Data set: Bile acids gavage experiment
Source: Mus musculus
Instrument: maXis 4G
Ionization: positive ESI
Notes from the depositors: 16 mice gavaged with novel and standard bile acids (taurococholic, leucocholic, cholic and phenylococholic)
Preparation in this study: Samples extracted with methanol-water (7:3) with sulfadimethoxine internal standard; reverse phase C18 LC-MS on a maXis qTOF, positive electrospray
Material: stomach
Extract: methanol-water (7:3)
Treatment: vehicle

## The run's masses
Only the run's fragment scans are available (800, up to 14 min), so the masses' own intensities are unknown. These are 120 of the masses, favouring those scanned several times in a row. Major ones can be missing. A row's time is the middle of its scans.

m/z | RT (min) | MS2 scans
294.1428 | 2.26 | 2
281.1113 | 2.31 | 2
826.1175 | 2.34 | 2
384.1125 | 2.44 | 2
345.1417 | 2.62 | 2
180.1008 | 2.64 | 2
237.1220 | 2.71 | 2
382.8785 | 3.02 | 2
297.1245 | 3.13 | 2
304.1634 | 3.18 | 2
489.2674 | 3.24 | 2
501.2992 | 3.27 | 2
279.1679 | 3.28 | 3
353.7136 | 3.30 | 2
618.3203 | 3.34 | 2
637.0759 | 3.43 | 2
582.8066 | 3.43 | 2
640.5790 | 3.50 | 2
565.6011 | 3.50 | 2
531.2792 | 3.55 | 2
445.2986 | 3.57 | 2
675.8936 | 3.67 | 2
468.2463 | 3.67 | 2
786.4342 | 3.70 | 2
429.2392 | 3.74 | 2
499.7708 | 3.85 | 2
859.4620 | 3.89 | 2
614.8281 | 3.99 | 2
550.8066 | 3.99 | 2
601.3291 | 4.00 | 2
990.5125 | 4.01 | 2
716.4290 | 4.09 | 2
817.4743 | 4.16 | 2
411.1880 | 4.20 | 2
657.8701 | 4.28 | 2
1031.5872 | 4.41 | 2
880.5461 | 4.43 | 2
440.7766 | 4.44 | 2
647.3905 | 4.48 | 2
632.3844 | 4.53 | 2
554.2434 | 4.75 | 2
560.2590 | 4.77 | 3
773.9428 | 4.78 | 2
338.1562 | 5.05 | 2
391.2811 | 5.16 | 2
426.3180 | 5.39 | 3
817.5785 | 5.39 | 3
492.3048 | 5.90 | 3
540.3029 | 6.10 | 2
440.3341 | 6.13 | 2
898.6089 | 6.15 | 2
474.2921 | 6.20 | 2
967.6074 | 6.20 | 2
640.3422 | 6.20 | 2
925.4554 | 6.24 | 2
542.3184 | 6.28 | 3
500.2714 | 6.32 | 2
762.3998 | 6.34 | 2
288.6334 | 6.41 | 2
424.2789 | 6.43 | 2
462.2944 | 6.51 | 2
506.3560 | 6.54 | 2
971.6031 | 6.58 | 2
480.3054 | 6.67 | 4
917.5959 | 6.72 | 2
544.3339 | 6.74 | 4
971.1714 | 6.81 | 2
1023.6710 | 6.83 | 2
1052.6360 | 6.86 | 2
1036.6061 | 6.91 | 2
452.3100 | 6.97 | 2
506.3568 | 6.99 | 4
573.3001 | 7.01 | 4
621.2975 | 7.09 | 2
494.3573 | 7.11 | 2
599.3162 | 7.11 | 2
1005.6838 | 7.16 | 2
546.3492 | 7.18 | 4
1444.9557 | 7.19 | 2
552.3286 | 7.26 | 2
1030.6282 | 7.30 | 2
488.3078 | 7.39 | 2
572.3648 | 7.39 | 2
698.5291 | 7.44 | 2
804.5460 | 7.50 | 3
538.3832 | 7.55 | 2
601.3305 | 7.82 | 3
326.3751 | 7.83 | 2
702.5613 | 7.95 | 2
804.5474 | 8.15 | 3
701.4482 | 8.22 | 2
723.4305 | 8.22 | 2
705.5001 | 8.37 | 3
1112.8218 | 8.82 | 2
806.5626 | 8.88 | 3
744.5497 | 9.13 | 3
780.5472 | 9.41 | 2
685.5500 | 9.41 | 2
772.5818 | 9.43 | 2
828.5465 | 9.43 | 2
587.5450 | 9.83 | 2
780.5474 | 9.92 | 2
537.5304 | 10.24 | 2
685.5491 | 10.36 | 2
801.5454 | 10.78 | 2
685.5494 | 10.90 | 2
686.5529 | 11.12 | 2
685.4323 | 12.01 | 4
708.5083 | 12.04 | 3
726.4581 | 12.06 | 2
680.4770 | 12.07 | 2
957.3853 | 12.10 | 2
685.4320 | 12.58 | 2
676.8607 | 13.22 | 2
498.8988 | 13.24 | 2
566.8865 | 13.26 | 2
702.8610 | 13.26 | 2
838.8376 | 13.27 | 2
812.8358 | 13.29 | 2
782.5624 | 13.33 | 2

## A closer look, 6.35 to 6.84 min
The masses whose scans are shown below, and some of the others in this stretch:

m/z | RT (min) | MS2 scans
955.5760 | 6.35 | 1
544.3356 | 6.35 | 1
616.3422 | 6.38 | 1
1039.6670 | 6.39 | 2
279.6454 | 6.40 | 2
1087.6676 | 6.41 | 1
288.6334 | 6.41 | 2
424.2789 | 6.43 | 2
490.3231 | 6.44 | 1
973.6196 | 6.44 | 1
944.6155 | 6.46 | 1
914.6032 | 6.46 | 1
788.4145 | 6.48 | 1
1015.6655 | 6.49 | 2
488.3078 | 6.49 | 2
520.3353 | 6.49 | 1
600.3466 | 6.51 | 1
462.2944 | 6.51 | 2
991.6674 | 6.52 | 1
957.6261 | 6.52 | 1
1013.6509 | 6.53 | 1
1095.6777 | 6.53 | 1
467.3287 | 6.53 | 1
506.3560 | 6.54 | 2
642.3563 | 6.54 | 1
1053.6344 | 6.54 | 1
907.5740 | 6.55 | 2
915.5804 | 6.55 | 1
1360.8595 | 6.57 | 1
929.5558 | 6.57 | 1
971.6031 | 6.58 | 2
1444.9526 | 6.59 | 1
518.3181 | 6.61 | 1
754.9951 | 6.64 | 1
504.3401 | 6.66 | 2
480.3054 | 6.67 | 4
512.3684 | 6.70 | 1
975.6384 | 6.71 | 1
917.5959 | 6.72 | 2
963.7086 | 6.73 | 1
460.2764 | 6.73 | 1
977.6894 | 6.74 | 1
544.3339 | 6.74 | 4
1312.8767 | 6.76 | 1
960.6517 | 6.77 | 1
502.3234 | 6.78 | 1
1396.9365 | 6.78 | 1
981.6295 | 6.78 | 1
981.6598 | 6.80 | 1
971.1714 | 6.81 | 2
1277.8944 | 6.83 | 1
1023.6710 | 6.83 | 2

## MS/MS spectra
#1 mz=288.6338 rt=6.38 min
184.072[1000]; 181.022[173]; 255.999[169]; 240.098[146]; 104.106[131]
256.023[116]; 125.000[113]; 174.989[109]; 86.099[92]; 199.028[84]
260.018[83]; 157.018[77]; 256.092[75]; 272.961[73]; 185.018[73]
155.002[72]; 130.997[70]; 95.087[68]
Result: Unassigned.

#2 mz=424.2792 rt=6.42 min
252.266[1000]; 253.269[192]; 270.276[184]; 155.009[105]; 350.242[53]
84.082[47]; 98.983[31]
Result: Tentative composition C20H43NO6P+. This scan alone may not settle the call.

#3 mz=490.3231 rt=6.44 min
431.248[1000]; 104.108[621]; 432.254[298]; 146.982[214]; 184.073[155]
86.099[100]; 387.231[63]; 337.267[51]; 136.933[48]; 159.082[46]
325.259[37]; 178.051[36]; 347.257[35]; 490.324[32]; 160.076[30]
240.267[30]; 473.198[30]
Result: Composition C23H50NNaO6P+; not identified further. Much of the strong signal is not assigned to this ion.

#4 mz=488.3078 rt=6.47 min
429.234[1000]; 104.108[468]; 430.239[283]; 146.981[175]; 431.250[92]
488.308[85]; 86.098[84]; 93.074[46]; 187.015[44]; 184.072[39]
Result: Composition C23H48NNaO6P+; not identified further. This ion alone may not settle the call.

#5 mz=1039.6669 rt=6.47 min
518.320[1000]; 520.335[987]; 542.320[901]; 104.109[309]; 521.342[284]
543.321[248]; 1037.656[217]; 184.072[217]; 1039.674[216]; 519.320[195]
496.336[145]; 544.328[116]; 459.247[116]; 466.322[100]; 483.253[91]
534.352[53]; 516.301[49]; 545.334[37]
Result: Tentative composition C52H101N2O14P2+. This scan alone may not settle the call. Much of the strong signal is not assigned to this ion.

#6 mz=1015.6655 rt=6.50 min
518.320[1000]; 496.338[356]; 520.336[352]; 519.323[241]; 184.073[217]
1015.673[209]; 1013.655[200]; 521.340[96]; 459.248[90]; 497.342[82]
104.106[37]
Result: Tentative composition C50H101N2O14P2+. This ion alone may not settle the call. Confidence 0.62.
Assigned peaks: 184.073: C5H15NO4P+ | 1015.673: precursor

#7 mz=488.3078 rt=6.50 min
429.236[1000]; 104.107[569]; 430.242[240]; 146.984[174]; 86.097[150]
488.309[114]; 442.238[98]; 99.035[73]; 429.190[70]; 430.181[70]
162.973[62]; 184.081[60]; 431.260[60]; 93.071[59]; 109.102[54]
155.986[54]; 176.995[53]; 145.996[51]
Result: Composition C23H48NNaO6P+; not identified further. This ion alone may not settle the call.

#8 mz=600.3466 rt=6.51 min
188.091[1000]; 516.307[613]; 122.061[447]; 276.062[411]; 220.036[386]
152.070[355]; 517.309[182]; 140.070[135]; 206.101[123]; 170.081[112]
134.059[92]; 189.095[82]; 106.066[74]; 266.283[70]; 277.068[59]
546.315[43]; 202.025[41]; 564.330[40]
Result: Fragments with one fitting formula: 122.061 C7H8NO+, 106.066 C7H8N+.

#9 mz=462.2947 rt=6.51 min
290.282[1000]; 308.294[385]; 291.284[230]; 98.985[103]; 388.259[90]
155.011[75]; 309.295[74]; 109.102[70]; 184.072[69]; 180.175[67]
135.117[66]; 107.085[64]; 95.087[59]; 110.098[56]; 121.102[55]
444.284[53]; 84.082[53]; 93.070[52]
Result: Composition C23H45NO6P+; not identified further.

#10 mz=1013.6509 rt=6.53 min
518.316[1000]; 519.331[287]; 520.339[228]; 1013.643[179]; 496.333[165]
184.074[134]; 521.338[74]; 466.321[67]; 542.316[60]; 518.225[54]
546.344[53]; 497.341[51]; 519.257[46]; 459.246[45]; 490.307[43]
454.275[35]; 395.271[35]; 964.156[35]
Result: Composition C48H100N2NaO14P2+; not identified further. Confidence 0.99.

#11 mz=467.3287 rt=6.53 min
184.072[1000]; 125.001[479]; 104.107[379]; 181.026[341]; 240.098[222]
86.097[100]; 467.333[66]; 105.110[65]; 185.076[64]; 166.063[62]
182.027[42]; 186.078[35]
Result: Tentative composition C23H49NO6P+. What was isolated is the M+1 isotope of that ion. Confidence 0.65.

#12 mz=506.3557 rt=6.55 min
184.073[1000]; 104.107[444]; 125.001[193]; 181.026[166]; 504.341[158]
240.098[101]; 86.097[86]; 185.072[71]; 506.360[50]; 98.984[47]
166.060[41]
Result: [M+H]+ of LPC O-18:2, C26H52NO6P. Confidence 0.93.
Assigned peaks: 86.097: C5H12N+ | 98.984: H4O4P+ | 104.107: C5H14NO+ | 181.026: C5H10O5P+ | 184.073: C5H15NO4P+ | 506.360: precursor

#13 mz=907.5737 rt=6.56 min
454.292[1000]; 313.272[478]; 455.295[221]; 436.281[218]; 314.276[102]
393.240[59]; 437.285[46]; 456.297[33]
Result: Composition C42H89N2O14P2+; not identified further. Confidence 1.00. Class: Glycerophospholipids.
Assigned peaks: 436.281: C21H43NO6P+ | 454.292: C21H45NO7P+

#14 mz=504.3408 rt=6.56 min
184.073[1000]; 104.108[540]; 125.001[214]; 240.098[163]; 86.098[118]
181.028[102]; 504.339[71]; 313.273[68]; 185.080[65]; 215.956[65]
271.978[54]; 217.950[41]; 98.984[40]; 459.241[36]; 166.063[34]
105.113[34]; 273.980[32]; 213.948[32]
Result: Tentatively the lipid LPC O-18:3 (C26H50NO6P, [M+H]+). Confidence 0.65.
Assigned peaks: 104.108: C5H14NO+ | 125.001: C2H6O4P+ | 184.073: C5H15NO4P+ | 313.273: C19H37O3+

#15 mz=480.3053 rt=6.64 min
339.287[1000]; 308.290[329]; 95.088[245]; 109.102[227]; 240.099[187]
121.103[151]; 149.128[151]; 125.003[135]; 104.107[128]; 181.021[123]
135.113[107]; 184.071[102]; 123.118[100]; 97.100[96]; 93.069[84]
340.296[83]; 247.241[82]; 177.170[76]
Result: Composition C23H47NO7P+; not identified further.

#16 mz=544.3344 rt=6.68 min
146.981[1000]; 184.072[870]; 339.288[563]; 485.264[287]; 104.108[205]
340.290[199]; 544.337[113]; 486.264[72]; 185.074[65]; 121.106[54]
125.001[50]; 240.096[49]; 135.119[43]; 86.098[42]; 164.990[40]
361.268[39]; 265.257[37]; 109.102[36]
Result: Composition C26H52NNaO7P+; not identified further. Confidence 0.95.
Assigned peaks: 86.098: C5H12N+ | 104.108: C5H14NO+ | 339.288: C19H40NaO3+ | 485.264: C23H43NaO7P+ loss of C3H9N | 544.337: precursor

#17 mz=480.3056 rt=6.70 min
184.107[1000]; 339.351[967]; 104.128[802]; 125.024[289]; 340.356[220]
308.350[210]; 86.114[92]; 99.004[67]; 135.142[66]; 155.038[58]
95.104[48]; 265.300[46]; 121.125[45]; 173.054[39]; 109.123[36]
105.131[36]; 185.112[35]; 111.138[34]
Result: Composition C23H47NO7P+; not identified further. This scan alone may not settle the call. Much of the strong signal is not assigned to this ion.

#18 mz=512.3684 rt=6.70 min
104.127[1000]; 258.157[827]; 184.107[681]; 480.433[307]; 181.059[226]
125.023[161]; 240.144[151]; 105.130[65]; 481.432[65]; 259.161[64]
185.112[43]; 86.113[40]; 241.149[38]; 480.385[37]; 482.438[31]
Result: Composition C25H55NO7P+; not identified further. This scan alone may not settle the call. Much of the strong signal is not assigned to this ion.

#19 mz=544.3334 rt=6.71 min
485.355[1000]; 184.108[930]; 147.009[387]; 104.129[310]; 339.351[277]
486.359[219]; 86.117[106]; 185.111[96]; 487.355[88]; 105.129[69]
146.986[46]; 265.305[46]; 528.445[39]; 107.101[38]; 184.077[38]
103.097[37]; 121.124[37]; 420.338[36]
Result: Tentative composition C26H52NNaO7P+. This scan alone may not settle the call. Much of the strong signal is not assigned to this ion.

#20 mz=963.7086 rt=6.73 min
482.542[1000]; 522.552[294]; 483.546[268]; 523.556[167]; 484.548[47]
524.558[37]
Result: Tentative composition C48H105N2O12P2+. This ion alone may not settle the call. Much of the strong signal is not assigned to this ion.

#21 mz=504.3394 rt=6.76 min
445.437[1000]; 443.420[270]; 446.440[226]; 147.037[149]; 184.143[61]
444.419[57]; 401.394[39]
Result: Composition C24H52NNaO6P+; not identified further. This scan alone may not settle the call. Much of the strong signal is not assigned to this ion.

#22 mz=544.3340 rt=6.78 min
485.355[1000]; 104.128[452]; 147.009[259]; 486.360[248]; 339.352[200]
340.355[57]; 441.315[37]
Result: Composition C26H52NNaO7P+; not identified further. This scan alone may not settle the call. Much of the strong signal is not assigned to this ion.

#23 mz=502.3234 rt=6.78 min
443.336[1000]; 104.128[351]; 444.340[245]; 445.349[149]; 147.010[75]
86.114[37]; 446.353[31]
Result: Composition C24H50NNaO6P+; not identified further. This scan alone may not settle the call.

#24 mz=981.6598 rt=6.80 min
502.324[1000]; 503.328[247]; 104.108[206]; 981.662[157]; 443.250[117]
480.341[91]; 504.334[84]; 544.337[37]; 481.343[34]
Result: Tentatively the lipid LPC O-16:1 (C24H50NO6P, [2M+Na]+). This ion alone may not settle the call. Confidence 0.52.
Assigned peaks: 104.108: C5H14NO+ | 981.662: precursor

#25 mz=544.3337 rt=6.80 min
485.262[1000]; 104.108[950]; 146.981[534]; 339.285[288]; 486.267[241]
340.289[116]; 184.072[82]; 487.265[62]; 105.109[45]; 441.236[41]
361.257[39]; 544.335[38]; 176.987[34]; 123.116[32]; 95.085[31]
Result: Composition C26H52NNaO7P+; not identified further. Confidence 1.00.
Assigned peaks: 104.108: C5H14NO+ | 146.981: C2H5NaO4P+ | 544.335: precursor

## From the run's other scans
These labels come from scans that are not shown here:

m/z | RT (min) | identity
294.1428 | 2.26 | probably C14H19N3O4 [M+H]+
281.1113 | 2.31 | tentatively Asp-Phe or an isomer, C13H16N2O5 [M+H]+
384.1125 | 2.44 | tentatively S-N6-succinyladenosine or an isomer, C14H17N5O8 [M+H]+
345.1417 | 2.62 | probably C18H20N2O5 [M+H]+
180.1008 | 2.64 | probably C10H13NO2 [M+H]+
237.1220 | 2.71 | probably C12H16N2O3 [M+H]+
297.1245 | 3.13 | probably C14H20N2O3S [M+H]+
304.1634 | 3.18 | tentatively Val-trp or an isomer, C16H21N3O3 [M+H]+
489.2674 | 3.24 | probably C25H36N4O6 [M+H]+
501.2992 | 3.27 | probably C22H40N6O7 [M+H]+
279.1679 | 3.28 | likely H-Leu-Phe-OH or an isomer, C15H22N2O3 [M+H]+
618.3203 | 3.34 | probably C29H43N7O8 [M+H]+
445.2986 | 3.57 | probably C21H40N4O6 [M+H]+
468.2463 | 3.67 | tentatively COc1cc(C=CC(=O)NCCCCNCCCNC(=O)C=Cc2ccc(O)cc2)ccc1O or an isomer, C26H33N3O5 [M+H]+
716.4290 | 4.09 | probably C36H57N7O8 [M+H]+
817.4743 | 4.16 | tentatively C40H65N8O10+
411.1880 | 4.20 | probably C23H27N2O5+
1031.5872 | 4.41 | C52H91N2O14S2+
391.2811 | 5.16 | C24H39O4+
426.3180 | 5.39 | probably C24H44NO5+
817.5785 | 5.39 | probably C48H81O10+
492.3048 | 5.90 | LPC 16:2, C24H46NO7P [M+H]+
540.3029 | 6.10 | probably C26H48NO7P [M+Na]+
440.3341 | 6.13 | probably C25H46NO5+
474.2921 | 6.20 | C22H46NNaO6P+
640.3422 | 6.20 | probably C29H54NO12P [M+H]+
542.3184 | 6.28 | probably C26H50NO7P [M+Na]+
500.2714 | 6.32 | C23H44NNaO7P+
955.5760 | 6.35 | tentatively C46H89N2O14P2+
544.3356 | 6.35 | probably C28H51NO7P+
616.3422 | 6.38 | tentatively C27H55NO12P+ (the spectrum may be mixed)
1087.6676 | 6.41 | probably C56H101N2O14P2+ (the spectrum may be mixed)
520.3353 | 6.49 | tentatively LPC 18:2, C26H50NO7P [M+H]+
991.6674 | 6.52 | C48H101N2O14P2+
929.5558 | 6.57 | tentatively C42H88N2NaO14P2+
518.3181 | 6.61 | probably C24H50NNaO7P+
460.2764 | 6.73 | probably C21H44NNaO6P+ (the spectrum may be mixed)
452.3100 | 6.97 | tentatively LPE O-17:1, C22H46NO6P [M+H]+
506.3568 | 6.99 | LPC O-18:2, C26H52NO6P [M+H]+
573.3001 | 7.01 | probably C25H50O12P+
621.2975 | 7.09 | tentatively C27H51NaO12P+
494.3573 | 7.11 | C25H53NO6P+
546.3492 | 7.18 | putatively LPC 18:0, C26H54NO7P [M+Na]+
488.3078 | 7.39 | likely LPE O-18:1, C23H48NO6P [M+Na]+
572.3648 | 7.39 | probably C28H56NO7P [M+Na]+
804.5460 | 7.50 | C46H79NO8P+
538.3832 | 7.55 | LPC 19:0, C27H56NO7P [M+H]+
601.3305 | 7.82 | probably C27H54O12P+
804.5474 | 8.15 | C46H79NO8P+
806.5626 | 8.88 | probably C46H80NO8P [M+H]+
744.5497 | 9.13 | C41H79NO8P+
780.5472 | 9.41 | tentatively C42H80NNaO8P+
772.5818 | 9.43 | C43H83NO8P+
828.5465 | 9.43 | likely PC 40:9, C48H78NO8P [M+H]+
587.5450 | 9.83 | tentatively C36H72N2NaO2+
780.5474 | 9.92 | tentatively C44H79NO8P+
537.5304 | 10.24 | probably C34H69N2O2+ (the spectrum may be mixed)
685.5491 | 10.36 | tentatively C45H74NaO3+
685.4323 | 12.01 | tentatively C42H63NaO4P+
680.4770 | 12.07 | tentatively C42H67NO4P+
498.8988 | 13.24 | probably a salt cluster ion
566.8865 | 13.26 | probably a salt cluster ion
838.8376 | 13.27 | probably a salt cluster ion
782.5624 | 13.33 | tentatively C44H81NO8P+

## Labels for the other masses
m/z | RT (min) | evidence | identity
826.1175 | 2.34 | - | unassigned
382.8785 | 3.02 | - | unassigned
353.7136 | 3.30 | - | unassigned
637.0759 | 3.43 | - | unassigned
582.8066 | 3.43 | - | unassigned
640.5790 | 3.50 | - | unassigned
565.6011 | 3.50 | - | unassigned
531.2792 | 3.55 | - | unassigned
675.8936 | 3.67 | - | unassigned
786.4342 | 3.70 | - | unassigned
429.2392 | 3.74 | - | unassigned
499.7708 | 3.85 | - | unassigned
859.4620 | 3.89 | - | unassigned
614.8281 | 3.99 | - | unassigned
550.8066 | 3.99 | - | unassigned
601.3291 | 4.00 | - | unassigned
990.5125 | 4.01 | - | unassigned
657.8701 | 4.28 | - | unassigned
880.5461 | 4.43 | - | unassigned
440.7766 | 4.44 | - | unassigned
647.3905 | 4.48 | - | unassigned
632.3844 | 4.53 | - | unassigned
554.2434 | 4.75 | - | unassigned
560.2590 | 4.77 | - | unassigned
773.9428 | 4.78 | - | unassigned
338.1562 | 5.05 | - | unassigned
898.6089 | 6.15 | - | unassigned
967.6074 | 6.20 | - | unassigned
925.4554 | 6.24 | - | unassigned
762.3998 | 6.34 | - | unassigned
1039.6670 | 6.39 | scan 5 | tentatively C52H101N2O14P2+ (the spectrum may be mixed)
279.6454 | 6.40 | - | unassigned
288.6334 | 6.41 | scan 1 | unassigned
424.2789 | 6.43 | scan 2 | tentatively C20H43NO6P+
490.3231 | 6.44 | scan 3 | probably C23H50NNaO6P+ (the spectrum may be mixed)
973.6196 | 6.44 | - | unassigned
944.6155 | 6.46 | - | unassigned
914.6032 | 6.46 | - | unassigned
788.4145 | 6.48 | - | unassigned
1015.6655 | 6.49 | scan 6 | tentatively C50H101N2O14P2+
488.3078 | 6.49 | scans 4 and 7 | probably C23H48NNaO6P+
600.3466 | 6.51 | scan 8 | unassigned
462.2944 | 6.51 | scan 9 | probably C23H45NO6P+
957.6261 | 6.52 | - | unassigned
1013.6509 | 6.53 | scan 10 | C48H100N2NaO14P2+
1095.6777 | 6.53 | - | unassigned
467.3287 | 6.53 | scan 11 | perhaps an isotope peak of C23H49NO6P+
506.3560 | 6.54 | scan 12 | LPC O-18:2, C26H52NO6P [M+H]+
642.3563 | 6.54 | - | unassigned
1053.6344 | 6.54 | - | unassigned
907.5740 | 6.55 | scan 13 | C42H89N2O14P2+
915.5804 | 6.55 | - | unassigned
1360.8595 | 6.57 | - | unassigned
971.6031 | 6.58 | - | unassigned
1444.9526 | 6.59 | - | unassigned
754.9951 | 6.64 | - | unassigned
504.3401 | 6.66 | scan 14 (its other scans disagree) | tentatively LPC O-18:3, C26H50NO6P [M+H]+
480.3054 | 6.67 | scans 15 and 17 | probably C23H47NO7P+
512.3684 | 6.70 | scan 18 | probably C25H55NO7P+ (the spectrum may be mixed)
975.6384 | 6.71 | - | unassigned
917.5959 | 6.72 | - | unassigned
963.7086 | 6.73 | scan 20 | tentatively C48H105N2O12P2+ (the spectrum may be mixed)
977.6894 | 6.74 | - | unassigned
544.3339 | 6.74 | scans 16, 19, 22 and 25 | C26H52NNaO7P+
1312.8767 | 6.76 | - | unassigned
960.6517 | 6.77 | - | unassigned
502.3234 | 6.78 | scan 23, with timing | probably [M+Na]+ of the molecule that gives 981.6598 (tentatively LPC O-16:1)
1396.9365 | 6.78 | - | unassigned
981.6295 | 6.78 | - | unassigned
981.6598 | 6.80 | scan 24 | tentatively LPC O-16:1, C24H50NO6P [2M+Na]+
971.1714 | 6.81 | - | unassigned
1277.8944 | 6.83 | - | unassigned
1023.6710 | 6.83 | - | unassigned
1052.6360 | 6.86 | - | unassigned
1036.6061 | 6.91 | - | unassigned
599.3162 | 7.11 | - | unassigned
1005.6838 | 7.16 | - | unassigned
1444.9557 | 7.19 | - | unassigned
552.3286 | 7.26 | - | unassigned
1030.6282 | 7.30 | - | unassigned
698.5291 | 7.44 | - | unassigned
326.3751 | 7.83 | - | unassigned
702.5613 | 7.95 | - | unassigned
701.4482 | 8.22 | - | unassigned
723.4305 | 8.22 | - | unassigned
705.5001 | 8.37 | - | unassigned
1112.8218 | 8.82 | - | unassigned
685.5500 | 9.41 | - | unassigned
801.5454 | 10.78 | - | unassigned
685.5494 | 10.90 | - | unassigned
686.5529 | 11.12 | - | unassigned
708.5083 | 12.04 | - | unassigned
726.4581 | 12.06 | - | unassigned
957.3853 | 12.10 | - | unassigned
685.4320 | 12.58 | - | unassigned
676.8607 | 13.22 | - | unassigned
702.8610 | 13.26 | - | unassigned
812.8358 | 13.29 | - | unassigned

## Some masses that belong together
- At 6.80 min, 2 masses probably come from one molecule, tentatively LPC O-16:1 (C24H50NO6P): 981.6598 [2M+Na]+ and 502.3234 [M+Na]+.